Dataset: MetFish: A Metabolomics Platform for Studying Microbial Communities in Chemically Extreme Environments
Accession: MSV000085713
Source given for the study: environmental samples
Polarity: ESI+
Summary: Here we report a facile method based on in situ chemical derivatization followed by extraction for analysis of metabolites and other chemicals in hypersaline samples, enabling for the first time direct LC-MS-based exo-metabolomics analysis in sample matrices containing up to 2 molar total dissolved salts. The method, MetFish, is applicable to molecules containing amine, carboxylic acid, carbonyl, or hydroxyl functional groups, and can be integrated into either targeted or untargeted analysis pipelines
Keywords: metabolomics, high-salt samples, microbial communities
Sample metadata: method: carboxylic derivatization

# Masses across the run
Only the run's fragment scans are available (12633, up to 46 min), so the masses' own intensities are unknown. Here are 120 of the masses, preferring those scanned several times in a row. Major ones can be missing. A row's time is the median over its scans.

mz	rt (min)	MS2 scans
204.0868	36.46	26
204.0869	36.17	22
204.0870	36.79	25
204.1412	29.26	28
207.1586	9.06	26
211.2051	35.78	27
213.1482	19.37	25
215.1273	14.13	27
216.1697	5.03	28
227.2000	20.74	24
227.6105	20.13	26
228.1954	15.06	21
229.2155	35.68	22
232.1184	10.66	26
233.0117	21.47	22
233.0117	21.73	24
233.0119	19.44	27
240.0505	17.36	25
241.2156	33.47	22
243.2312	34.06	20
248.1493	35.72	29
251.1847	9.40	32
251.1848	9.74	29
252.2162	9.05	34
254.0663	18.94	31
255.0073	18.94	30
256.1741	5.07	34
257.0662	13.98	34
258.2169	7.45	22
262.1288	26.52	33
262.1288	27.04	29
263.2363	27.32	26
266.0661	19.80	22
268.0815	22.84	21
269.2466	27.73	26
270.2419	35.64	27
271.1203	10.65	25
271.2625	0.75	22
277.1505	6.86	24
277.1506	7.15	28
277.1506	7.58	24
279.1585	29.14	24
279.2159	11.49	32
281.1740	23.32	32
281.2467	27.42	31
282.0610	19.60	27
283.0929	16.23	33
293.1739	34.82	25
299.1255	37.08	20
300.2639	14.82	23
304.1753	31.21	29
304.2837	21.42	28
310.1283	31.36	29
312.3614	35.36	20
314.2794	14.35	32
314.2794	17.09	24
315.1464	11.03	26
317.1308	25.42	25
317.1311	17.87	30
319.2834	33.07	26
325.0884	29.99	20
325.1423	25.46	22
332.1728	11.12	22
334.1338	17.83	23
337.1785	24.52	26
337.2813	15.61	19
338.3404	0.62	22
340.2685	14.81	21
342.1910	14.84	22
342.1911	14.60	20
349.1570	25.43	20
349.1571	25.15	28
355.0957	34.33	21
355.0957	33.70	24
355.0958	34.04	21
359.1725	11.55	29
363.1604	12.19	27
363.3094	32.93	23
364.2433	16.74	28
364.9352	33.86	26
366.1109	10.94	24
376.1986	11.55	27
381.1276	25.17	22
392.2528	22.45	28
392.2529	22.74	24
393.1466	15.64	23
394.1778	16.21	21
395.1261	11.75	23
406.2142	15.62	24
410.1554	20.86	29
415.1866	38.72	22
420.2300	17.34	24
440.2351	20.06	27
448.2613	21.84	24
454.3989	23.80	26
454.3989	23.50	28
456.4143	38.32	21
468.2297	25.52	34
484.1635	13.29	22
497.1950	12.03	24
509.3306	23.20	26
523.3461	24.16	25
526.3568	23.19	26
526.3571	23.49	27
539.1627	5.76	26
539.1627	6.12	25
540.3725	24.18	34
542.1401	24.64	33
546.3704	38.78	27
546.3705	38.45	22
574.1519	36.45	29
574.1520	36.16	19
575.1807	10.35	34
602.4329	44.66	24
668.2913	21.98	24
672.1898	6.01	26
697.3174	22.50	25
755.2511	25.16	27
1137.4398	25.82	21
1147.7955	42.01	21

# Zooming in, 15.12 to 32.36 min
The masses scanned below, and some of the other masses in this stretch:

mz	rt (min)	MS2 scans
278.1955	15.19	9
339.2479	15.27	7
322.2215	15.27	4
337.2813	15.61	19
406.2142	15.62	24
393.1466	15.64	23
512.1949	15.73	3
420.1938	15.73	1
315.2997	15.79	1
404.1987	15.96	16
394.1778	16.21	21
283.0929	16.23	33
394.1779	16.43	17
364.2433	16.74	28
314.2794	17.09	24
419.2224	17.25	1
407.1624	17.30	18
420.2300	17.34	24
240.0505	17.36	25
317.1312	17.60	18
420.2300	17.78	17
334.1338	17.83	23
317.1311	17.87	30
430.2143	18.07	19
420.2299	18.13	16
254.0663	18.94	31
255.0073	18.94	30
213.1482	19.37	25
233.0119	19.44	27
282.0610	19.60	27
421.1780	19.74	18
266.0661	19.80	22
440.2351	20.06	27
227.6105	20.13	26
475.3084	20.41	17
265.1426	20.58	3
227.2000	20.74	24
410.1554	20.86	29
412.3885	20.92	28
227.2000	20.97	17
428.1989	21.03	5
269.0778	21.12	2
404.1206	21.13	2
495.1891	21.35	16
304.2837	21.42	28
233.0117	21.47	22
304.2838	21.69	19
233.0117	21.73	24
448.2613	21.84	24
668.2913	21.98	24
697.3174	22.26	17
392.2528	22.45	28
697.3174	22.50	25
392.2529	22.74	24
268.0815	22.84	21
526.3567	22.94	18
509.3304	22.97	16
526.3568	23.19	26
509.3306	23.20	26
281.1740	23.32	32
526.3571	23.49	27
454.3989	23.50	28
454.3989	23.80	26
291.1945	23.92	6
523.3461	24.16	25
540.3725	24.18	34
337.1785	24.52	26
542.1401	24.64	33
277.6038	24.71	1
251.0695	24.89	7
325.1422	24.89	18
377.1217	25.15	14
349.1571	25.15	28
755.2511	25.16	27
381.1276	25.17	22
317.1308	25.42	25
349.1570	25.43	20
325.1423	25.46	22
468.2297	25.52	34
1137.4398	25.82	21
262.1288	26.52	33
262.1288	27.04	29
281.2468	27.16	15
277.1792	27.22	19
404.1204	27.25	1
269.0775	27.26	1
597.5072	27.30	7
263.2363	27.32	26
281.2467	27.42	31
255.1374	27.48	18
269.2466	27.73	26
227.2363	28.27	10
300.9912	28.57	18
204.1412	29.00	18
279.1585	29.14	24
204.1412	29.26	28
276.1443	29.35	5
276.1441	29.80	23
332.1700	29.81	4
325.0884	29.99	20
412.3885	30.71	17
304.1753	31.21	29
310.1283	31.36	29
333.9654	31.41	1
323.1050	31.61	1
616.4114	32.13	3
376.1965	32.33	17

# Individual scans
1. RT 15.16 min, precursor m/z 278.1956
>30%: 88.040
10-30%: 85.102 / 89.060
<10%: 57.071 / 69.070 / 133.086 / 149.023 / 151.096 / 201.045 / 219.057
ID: Composition C13H28NO5+; not identified further.
Peak formulas, by exact mass:
89.060 C4H9O2+
88.040 C3H6NO2+
85.102 C6H13+

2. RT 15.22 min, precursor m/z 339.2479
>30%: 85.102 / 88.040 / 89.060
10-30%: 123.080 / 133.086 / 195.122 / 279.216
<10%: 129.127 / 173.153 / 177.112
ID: Likely formula C15H31NO6 ([M+NH4]+, ion C15H35N2O6+).
Peak formulas, by exact mass:
195.122 C8H19O5+
177.112 C8H17O4+
173.153 C10H21O2+
133.086 C6H13O3+
129.127 C8H17O+
123.080 C8H11O+
89.060 C4H9O2+
88.040 C3H6NO2+
85.102 C6H13+
Structure candidates for C15H31NO6 [M+NH4]+, most likely first:
CCCCCCOCCOCCOCCOCCOC(N)=O (in silico), p=0.21
none of these, p=0.79

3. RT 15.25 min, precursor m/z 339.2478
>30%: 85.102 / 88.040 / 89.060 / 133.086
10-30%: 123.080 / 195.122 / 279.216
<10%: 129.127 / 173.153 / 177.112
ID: Likely formula C15H31NO6 ([M+NH4]+, ion C15H35N2O6+).
Peak formulas, by exact mass:
279.216 C14H31O5+
195.122 C8H19O5+
177.112 C8H17O4+
173.153 C10H21O2+
133.086 C6H13O3+
129.127 C8H17O+
123.080 C8H11O+
89.060 C4H9O2+
88.040 C3H6NO2+
85.102 C6H13+
Structure candidates for C15H31NO6 [M+NH4]+, most likely first:
CCCCCCOCCOCCOCCOCCOC(N)=O (in silico), p=0.21
none of these, p=0.79

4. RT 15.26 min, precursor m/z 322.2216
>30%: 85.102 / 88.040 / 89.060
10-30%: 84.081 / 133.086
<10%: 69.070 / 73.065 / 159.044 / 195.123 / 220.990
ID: Elutes with scan 2, and together they fit one molecule, C15H31NO6, as [M+NH4]+ there and [M+H]+ here. The ion is then C15H32NO6+.
Peak formulas, by exact mass:
195.123 C8H19O5+
133.086 C6H13O3+
89.060 C4H9O2+
88.040 C3H6NO2+
85.102 C6H13+
84.081 C5H10N+
73.065 C4H9O+
69.070 C5H9+
Structure candidates for C15H31NO6 [M+H]+, most likely first:
CCCCCCOCCOCCOCCOCCOC(N)=O (in silico), p=0.20
none of these, p=0.80

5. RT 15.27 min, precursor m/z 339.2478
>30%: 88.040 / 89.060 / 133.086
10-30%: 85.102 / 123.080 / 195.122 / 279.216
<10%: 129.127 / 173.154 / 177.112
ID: Likely formula C15H31NO6 ([M+NH4]+, ion C15H35N2O6+).
Peak formulas, by exact mass:
195.122 C8H19O5+
177.112 C8H17O4+
173.154 C10H21O2+
133.086 C6H13O3+
129.127 C8H17O+
123.080 C8H11O+
89.060 C4H9O2+
88.040 C3H6NO2+
85.102 C6H13+
Structure candidates for C15H31NO6 [M+NH4]+, most likely first:
CCCCCCOCCOCCOCCOCCOC(N)=O (in silico), p=0.21
none of these, p=0.79

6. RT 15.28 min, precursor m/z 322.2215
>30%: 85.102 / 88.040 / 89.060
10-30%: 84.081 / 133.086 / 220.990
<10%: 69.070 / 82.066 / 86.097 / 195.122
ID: Elutes with scan 2, and together they fit one molecule, C15H31NO6, as [M+NH4]+ there and [M+H]+ here. So this ion is probably C15H32NO6+.
Peak formulas, by exact mass:
195.122 C8H19O5+
133.086 C6H13O3+
89.060 C4H9O2+
88.040 C3H6NO2+
86.097 C5H12N+
85.102 C6H13+
84.081 C5H10N+
82.066 C5H8N+
69.070 C5H9+
Structure candidates for C15H31NO6 [M+H]+, most likely first:
CCCCCCOCCOCCOCCOCCOC(N)=O (in silico), p=0.20
none of these, p=0.80

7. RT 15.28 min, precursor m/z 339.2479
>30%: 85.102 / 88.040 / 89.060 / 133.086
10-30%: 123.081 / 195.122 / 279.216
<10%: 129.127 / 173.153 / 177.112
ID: Likely formula C15H31NO6 ([M+NH4]+, ion C15H35N2O6+).
Peak formulas, by exact mass:
279.216 C14H31O5+
195.122 C8H19O5+
177.112 C8H17O4+
173.153 C10H21O2+
133.086 C6H13O3+
129.127 C8H17O+
123.081 C8H11O+
89.060 C4H9O2+
88.040 C3H6NO2+
85.102 C6H13+
Structure candidates for C15H31NO6 [M+NH4]+, most likely first:
CCCCCCOCCOCCOCCOCCOC(N)=O (in silico), p=0.21
none of these, p=0.79

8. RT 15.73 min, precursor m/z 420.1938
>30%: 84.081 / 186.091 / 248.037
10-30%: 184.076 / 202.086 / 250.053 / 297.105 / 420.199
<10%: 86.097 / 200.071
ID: Likely formula C21H29N3O4S ([M+H]+, ion C21H30N3O4S+).
Peak formulas, by exact mass:
420.199 C21H30N3O4S+ (precursor)
250.053 C12H12NO3S+
248.037 C12H10NO3S+
202.086 C12H12NO2+
186.091 C12H12NO+
86.097 C5H12N+
84.081 C5H10N+

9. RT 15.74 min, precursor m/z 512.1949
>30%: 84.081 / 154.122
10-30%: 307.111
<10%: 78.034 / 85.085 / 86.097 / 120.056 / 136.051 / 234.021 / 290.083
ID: Fragments with one fitting formula: 154.122 C9H16NO+, 86.097 C5H12N+, 84.081 C5H10N+.

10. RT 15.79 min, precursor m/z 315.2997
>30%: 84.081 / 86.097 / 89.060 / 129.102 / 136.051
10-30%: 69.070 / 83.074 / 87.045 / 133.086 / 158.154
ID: Tentative composition C18H39N2O2+. Another ion of the same compound would help confirm this.
Peak formulas, by exact mass:
158.154 C9H20NO+
129.102 C6H13N2O+
87.045 C4H7O2+
86.097 C5H12N+
84.081 C5H10N+
69.070 C5H9+

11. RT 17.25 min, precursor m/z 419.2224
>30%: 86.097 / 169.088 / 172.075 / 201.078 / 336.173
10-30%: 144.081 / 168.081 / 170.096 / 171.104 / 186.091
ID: Fragments with one fitting formula: 144.081 C10H10N+, 86.097 C5H12N+.

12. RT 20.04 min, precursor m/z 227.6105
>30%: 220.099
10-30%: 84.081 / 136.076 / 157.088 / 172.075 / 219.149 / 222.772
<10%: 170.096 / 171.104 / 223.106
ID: Unassigned.

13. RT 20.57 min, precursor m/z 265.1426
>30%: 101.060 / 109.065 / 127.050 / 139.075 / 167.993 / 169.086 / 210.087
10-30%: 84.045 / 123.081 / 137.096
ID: Composition C15H21O4+; not identified further.
Peak formulas, by exact mass:
169.086 C9H13O3+
139.075 C8H11O2+
137.096 C9H13O+
123.081 C8H11O+
109.065 C7H9O+
101.060 C5H9O2+

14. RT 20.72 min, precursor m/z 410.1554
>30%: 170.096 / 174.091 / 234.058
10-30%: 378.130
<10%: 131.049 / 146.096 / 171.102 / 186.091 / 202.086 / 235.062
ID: Likely formula C19H27N3O3S2 ([M+H]+, ion C19H28N3O3S2+).
Peak formulas, by exact mass:
378.130 C18H24N3O2S2+
234.058 C12H12NO2S+
202.086 C12H12NO2+
186.091 C12H12NO+
174.091 C11H12NO+
170.096 C12H12N+
146.096 C10H12N+
Structure candidates for C19H27N3O3S2 [M+H]+, most likely first:
CN(C)c1cccc2c(S(=O)(=O)NCCCCNC(=O)CCS)cccc12, p=0.18
CN(C)c1cccc2c(S(=O)(=O)NCCCCCNC(=O)CS)cccc12 (in silico), p=0.08
none of these, p=0.74

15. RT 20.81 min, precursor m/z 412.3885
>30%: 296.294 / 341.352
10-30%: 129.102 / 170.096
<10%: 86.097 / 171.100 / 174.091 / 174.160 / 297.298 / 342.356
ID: Tentative composition C24H50N3O2+.
Peak formulas, by exact mass:
341.352 C21H45N2O+
296.294 C19H38NO+
129.102 C6H13N2O+

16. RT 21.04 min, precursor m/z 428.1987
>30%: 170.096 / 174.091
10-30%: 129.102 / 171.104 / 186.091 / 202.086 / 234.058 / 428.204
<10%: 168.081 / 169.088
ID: Tentative formulas, best first: C23H30N3O3S+ 0.76. Top candidate: [M+H]+ of C23H29N3O3S. Assuming C23H30N3O3S+: assigned ions: 234.058 C12H12NO2S+, 202.086 C12H12NO2+, 186.091 C12H12NO+, 174.091 C11H12NO+, 170.096 C12H12N+, 129.102 C6H13N2O+.

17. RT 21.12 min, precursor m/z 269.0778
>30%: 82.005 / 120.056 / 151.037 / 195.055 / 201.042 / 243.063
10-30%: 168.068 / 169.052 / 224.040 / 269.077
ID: Likely calcium adduct ion: CaC8H18N2O4Na+.

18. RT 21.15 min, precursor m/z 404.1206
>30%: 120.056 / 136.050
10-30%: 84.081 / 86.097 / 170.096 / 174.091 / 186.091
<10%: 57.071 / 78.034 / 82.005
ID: Fragments with one fitting formula: 170.096 C12H12N+, 120.056 C6H6N3+, 86.097 C5H12N+, 84.081 C5H10N+, 78.034 C5H4N+, 57.071 C4H9+. Tentative formulas, best first: C20H19N3NaO5+ 0.14.

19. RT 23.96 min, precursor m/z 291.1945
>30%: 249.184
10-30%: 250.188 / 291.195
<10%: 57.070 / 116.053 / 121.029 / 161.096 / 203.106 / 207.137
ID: Composition C18H27O3+; not identified further.
Peak formulas, by exact mass:
291.195 C18H27O3+ (precursor)
249.184 C16H25O2+

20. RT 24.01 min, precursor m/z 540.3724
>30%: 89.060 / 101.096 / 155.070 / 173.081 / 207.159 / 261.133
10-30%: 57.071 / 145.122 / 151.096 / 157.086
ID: [M+NH4]+ of C26H50O10; a weak lead is bis[2-[2-(2-butoxyethoxy)ethoxy]ethyl] hexanedioate, CCCCOCCOCCOCCOC(=O)CCCCC(=O)OCCOCCOCCOCCCC or something close to it.
Peak formulas, by exact mass:
261.133 C12H21O6+
207.159 C10H23O4+
173.081 C8H13O4+
157.086 C8H13O3+
155.070 C8H11O3+
151.096 C6H15O4+
145.122 C8H17O2+
101.096 C6H13O+
89.060 C4H9O2+
57.071 C4H9+
Structure candidates for C26H50O10 [M+NH4]+, most likely first:
bis[2-[2-(2-butoxyethoxy)ethoxy]ethyl] hexanedioate, CCCCOCCOCCOCCOC(=O)CCCCC(=O)OCCOCCOCCOCCCC, p=0.34
none of these, p=0.66

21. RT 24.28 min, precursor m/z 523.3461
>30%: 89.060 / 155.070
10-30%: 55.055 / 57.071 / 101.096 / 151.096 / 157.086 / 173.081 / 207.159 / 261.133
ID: This mass peaks at the same time as that of scan 20, and together they fit one molecule, C26H50O10, as [M+NH4]+ there and [M+H]+ here. So this ion is probably C26H51O10+.
Peak formulas, by exact mass:
261.133 C12H21O6+
207.159 C10H23O4+
173.081 C8H13O4+
157.086 C8H13O3+
155.070 C8H11O3+
151.096 C6H15O4+
101.096 C6H13O+
89.060 C4H9O2+
57.071 C4H9+
55.055 C4H7+

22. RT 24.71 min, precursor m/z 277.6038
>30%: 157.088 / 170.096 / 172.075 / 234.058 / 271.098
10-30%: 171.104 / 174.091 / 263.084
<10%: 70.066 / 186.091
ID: Fragments with one fitting formula: 70.066 C4H8N+.

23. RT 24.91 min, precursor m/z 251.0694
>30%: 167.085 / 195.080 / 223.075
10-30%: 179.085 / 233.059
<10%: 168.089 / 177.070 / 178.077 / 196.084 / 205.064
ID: Composition C16H11O3+; not identified further.
Peak formulas, by exact mass:
233.059 C16H9O2+
223.075 C15H11O2+
205.064 C15H9O+
195.080 C14H11O+
179.085 C14H11+
177.070 C14H9+
167.085 C13H11+

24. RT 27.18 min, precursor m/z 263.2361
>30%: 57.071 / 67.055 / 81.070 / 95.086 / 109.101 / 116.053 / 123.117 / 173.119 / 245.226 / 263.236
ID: Composition C18H31O+; not identified further. Class: Fatty Acyls.
Peak formulas, by exact mass:
263.236 C18H31O+ (precursor)
245.226 C18H29+
123.117 C9H15+
109.101 C8H13+
95.086 C7H11+
81.070 C6H9+
67.055 C5H7+
57.071 C4H9+

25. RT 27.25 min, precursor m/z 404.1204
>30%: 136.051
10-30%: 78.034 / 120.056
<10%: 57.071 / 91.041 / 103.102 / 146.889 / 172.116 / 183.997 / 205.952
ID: Fragments with one fitting formula: 120.056 C6H6N3+, 78.034 C5H4N+. Tentative formulas, best first: C20H19N3NaO5+ 0.13.

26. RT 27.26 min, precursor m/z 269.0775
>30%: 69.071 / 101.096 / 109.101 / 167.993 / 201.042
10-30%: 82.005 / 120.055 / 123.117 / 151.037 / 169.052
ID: Fragments with one fitting formula: 120.055 C6H6N3+, 109.101 C8H13+, 101.096 C6H13O+, 69.071 C5H9+.

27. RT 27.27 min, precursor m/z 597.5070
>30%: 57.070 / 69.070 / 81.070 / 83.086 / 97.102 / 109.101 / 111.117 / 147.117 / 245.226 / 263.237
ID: Composition C36H69O6+; not identified further.
Peak formulas, by exact mass:
263.237 C18H31O+
245.226 C18H29+
147.117 C11H15+
111.117 C8H15+
109.101 C8H13+
97.102 C7H13+
83.086 C6H11+
81.070 C6H9+
69.070 C5H9+
57.070 C4H9+

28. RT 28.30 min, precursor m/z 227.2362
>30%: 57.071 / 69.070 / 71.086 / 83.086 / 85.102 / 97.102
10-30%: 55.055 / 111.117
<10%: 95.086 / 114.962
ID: Composition C15H31O+; not identified further.
Peak formulas, by exact mass:
111.117 C8H15+
97.102 C7H13+
95.086 C7H11+
85.102 C6H13+
83.086 C6H11+
71.086 C5H11+
69.070 C5H9+
57.071 C4H9+
55.055 C4H7+

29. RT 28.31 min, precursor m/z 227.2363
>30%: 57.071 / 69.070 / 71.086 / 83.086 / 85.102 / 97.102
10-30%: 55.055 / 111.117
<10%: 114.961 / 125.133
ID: Composition C15H31O+; not identified further.
Peak formulas, by exact mass:
125.133 C9H17+
111.117 C8H15+
97.102 C7H13+
85.102 C6H13+
83.086 C6H11+
71.086 C5H11+
69.070 C5H9+
57.071 C4H9+
55.055 C4H7+

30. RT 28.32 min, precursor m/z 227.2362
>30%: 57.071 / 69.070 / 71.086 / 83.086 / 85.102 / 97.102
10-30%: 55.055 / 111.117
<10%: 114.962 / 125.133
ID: Composition C15H31O+; not identified further.
Peak formulas, by exact mass:
125.133 C9H17+
111.117 C8H15+
97.102 C7H13+
85.102 C6H13+
83.086 C6H11+
71.086 C5H11+
69.070 C5H9+
57.071 C4H9+
55.055 C4H7+

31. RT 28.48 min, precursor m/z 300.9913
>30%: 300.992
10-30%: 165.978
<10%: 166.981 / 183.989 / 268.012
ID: Likely formula C14H8N2S3 ([M+H]+, ion C14H9N2S3+).
Peak formulas, by exact mass:
300.992 C14H9N2S3+ (precursor)
165.978 C7H4NS2+
Structure candidates for C14H8N2S3 [M+H]+, most likely first:
2-(1,3-benzothiazol-2-ylsulfanyl)-1,3-benzothiazole, c1ccc2sc(Sc3nc4ccccc4s3)nc2c1, p=0.19
1-isothiocyanato-4-(4-isothiocyanatophenyl)sulfanylbenzene, S=C=Nc1ccc(Sc2ccc(N=C=S)cc2)cc1, p=0.06
none of these, p=0.75

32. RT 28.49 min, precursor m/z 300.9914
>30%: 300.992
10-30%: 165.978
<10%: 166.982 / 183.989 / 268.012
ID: Likely formula C14H8N2S3 ([M+H]+, ion C14H9N2S3+).
Peak formulas, by exact mass:
300.992 C14H9N2S3+ (precursor)
165.978 C7H4NS2+
Structure candidates for C14H8N2S3 [M+H]+, most likely first:
2-(1,3-benzothiazol-2-ylsulfanyl)-1,3-benzothiazole, c1ccc2sc(Sc3nc4ccccc4s3)nc2c1, p=0.19
1-isothiocyanato-4-(4-isothiocyanatophenyl)sulfanylbenzene, S=C=Nc1ccc(Sc2ccc(N=C=S)cc2)cc1, p=0.06
none of these, p=0.75

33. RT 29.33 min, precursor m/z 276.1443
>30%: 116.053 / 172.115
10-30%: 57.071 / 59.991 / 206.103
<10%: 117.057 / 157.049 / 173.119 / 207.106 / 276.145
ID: Likely formula C13H25NOS2 ([M+H]+, ion C13H26NOS2+).
Peak formulas, by exact mass:
276.145 C13H26NOS2+ (precursor)
206.103 C9H20NS2+
172.115 C9H18NS+
116.053 C5H10NS+
59.991 CH2NS+
57.071 C4H9+
Structure candidates for C13H25NOS2 [M+H]+, most likely first:
CCCCN(CCCC)C(=S)SCCC(C)=O (in silico), p=0.21
none of these, p=0.79

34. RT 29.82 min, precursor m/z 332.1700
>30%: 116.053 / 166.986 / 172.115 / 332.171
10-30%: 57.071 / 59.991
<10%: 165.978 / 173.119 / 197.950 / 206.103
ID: Tentative formulas, best first: C16H30NO2S2+ 0.76. Top candidate: [M+H]+ of C16H29NO2S2. Assuming C16H30NO2S2+: fragments: 172.115 C9H18NS+, 116.053 C5H10NS+, 59.991 CH2NS+, 57.071 C4H9+.

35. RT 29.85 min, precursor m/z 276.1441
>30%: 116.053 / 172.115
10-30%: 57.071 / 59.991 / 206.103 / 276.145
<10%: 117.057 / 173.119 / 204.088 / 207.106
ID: Likely formula C13H25NOS2 ([M+H]+, ion C13H26NOS2+).
Peak formulas, by exact mass:
276.145 C13H26NOS2+ (precursor)
206.103 C9H20NS2+
172.115 C9H18NS+
116.053 C5H10NS+
59.991 CH2NS+
57.071 C4H9+
Structure candidates for C13H25NOS2 [M+H]+, most likely first:
CCCCN(CCCC)C(=S)SCCC(C)=O (in silico), p=0.21
none of these, p=0.79

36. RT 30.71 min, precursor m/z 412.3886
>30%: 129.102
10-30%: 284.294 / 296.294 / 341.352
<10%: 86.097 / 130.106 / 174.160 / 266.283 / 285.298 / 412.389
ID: Composition C24H50N3O2+; not identified further.
Peak formulas, by exact mass:
412.389 C24H50N3O2+ (precursor)
341.352 C21H45N2O+
296.294 C19H38NO+
284.294 C18H38NO+
129.102 C6H13N2O+

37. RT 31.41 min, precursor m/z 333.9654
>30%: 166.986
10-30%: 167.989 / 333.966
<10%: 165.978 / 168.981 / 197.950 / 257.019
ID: Likely inorganic or metal-containing ion.

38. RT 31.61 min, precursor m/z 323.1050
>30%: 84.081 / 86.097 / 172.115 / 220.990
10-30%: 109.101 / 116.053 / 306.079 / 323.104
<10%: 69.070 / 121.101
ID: Tentative composition C15H19N2O4S+.
Peak formulas, by exact mass:
323.104 C15H19N2O4S+ (precursor)
306.079 C15H16NO4S+
121.101 C9H13+
116.053 C5H10NS+
109.101 C8H13+
86.097 C5H12N+
84.081 C5H10N+
69.070 C5H9+

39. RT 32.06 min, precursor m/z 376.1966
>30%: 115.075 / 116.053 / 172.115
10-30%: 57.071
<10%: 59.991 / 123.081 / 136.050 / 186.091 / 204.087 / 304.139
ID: Fragments with one fitting formula: 115.075 C6H11O2+, 57.071 C4H9+. Tentative formulas, best first: C18H34NO3S2+ 0.11.

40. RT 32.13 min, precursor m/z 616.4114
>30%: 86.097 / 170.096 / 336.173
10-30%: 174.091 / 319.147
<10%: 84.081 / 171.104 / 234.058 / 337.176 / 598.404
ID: Likely formula C35H57N3O4S ([M+H]+, ion C35H58N3O4S+).
Peak formulas, by exact mass:
336.173 C17H26N3O2S+
319.147 C17H23N2O2S+
234.058 C12H12NO2S+
174.091 C11H12NO+
170.096 C12H12N+
86.097 C5H12N+
84.081 C5H10N+
Structure candidates for C35H57N3O4S [M+H]+, most likely first:
CCCCCCC(O)CC=CCCCCCCCC(=O)NCCCCCNS(=O)(=O)c1cccc2c(N(C)C)cccc12 (in silico), p=0.20
none of these, p=0.80

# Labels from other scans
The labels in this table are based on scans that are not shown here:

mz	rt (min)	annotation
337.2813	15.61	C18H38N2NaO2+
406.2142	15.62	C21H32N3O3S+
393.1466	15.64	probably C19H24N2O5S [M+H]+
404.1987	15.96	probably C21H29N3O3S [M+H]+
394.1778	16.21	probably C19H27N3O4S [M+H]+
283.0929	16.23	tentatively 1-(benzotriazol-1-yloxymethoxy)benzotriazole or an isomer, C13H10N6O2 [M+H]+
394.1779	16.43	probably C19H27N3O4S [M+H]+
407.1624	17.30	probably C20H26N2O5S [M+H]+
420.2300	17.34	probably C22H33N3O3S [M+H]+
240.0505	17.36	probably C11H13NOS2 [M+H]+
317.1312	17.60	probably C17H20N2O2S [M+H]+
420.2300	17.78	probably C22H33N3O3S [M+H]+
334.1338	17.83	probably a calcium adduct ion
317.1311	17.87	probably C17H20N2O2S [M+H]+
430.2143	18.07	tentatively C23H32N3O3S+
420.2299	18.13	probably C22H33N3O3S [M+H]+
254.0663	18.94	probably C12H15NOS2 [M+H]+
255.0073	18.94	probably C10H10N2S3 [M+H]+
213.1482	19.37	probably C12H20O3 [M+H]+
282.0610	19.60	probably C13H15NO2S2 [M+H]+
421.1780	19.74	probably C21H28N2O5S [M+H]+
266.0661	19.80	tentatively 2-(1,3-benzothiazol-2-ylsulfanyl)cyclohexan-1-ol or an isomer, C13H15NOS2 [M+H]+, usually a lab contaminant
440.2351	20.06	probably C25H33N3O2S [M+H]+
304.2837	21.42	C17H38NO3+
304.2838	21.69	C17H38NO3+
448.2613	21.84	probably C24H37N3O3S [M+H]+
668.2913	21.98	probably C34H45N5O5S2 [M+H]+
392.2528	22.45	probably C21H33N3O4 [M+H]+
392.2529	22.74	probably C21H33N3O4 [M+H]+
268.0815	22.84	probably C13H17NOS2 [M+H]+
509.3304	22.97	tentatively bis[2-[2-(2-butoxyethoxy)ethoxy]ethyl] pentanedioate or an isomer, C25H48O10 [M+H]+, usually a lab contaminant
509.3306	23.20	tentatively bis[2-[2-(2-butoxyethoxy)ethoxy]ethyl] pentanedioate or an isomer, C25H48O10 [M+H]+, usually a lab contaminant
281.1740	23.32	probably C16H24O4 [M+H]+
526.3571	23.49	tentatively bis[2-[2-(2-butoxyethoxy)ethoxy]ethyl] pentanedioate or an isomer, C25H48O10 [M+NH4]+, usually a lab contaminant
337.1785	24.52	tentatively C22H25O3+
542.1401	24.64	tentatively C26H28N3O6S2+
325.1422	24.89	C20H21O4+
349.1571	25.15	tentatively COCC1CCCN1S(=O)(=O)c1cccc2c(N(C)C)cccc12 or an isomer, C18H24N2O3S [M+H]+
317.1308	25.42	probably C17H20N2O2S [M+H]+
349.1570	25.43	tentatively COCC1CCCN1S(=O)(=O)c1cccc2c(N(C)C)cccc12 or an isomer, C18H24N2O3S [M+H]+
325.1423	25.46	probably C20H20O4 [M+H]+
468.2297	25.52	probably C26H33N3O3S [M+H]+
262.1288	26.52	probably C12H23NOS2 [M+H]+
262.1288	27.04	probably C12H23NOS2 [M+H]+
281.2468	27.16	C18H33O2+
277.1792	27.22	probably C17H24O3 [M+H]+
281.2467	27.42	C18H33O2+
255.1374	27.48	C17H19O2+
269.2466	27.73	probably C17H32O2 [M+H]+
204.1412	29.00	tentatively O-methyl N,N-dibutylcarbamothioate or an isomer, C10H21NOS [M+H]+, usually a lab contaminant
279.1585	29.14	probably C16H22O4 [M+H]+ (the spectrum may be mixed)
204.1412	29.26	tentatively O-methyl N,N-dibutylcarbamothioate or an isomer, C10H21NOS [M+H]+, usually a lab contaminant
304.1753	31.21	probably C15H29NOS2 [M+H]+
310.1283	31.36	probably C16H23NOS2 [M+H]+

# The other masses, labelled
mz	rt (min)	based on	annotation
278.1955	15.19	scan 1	C13H28NO5+
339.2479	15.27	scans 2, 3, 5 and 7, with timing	probably [M+NH4]+ of the molecule that gives 322.2215 (C15H31NO6)
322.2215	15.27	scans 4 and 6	probably C15H31NO6 [M+H]+
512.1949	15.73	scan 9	not assigned
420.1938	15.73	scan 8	probably C21H29N3O4S [M+H]+
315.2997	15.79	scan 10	tentatively C18H39N2O2+
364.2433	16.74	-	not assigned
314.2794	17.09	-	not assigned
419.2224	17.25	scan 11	not assigned
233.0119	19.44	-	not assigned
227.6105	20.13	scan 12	not assigned
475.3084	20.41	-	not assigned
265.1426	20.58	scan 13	C15H21O4+
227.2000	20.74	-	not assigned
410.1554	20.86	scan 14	probably C19H27N3O3S2 [M+H]+
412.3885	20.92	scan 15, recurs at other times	tentatively C24H50N3O2+ (perhaps background, or a peak's tail)
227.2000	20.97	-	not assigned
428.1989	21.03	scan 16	not assigned
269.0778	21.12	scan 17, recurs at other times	probably a calcium adduct ion (perhaps background, or a peak's tail)
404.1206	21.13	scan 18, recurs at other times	not assigned (perhaps background, or a peak's tail)
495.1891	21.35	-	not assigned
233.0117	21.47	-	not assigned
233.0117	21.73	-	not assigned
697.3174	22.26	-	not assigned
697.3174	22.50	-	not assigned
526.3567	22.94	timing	probably [M+NH4]+ of the molecule that gives 509.3304 (C25H48O10), usually a lab contaminant
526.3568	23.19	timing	probably [M+NH4]+ of the molecule that gives 509.3306 (C25H48O10), usually a lab contaminant
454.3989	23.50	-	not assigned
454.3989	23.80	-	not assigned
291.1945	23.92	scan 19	C18H27O3+
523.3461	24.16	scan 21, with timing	probably [M+H]+ of the molecule that gives 540.3725 (C26H50O10), usually a lab contaminant
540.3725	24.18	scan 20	tentatively bis[2-[2-(2-butoxyethoxy)ethoxy]ethyl] hexanedioate or an isomer, C26H50O10 [M+NH4]+, usually a lab contaminant
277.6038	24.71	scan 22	not assigned
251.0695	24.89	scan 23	C16H11O3+
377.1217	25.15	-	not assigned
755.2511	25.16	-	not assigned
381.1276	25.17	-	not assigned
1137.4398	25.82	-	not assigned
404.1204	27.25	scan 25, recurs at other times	not assigned (perhaps background, or a peak's tail)
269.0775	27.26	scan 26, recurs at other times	not assigned (perhaps background, or a peak's tail)
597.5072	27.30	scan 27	C36H69O6+
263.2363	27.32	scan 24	C18H31O+
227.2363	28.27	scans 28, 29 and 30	C15H31O+
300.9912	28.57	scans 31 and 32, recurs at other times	probably C14H8N2S3 [M+H]+ (perhaps background, or a peak's tail)
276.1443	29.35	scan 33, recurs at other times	probably C13H25NOS2 [M+H]+ (perhaps background, or a peak's tail)
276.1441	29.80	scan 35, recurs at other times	probably C13H25NOS2 [M+H]+ (perhaps background, or a peak's tail)
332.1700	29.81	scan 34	not assigned
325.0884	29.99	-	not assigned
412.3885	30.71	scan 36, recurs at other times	C24H50N3O2+ (perhaps background, or a peak's tail)
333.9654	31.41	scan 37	probably an inorganic or metal-containing ion
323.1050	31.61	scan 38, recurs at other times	tentatively C15H19N2O4S+ (perhaps background, or a peak's tail)
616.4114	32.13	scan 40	probably C35H57N3O4S [M+H]+
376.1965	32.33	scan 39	not assigned

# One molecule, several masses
- At 15.27 min, 2 masses probably come from one molecule, C15H31NO6: 322.2215 [M+H]+ and 339.2479 [M+NH4]+.
- At 22.97 min, 2 masses probably come from one molecule, tentatively bis[2-[2-(2-butoxyethoxy)ethoxy]ethyl] pentanedioate or an isomer (C25H48O10), usually a lab contaminant: 509.3304 [M+H]+ and 526.3567 [M+NH4]+.
- At 23.20 min, 2 masses probably come from one molecule, tentatively bis[2-[2-(2-butoxyethoxy)ethoxy]ethyl] pentanedioate or an isomer (C25H48O10), usually a lab contaminant: 509.3306 [M+H]+ and 526.3568 [M+NH4]+.
- At 24.18 min, 2 masses probably come from one molecule, tentatively bis[2-[2-(2-butoxyethoxy)ethoxy]ethyl] hexanedioate or an isomer (C26H50O10), usually a lab contaminant: 540.3725 [M+NH4]+ and 523.3461 [M+H]+.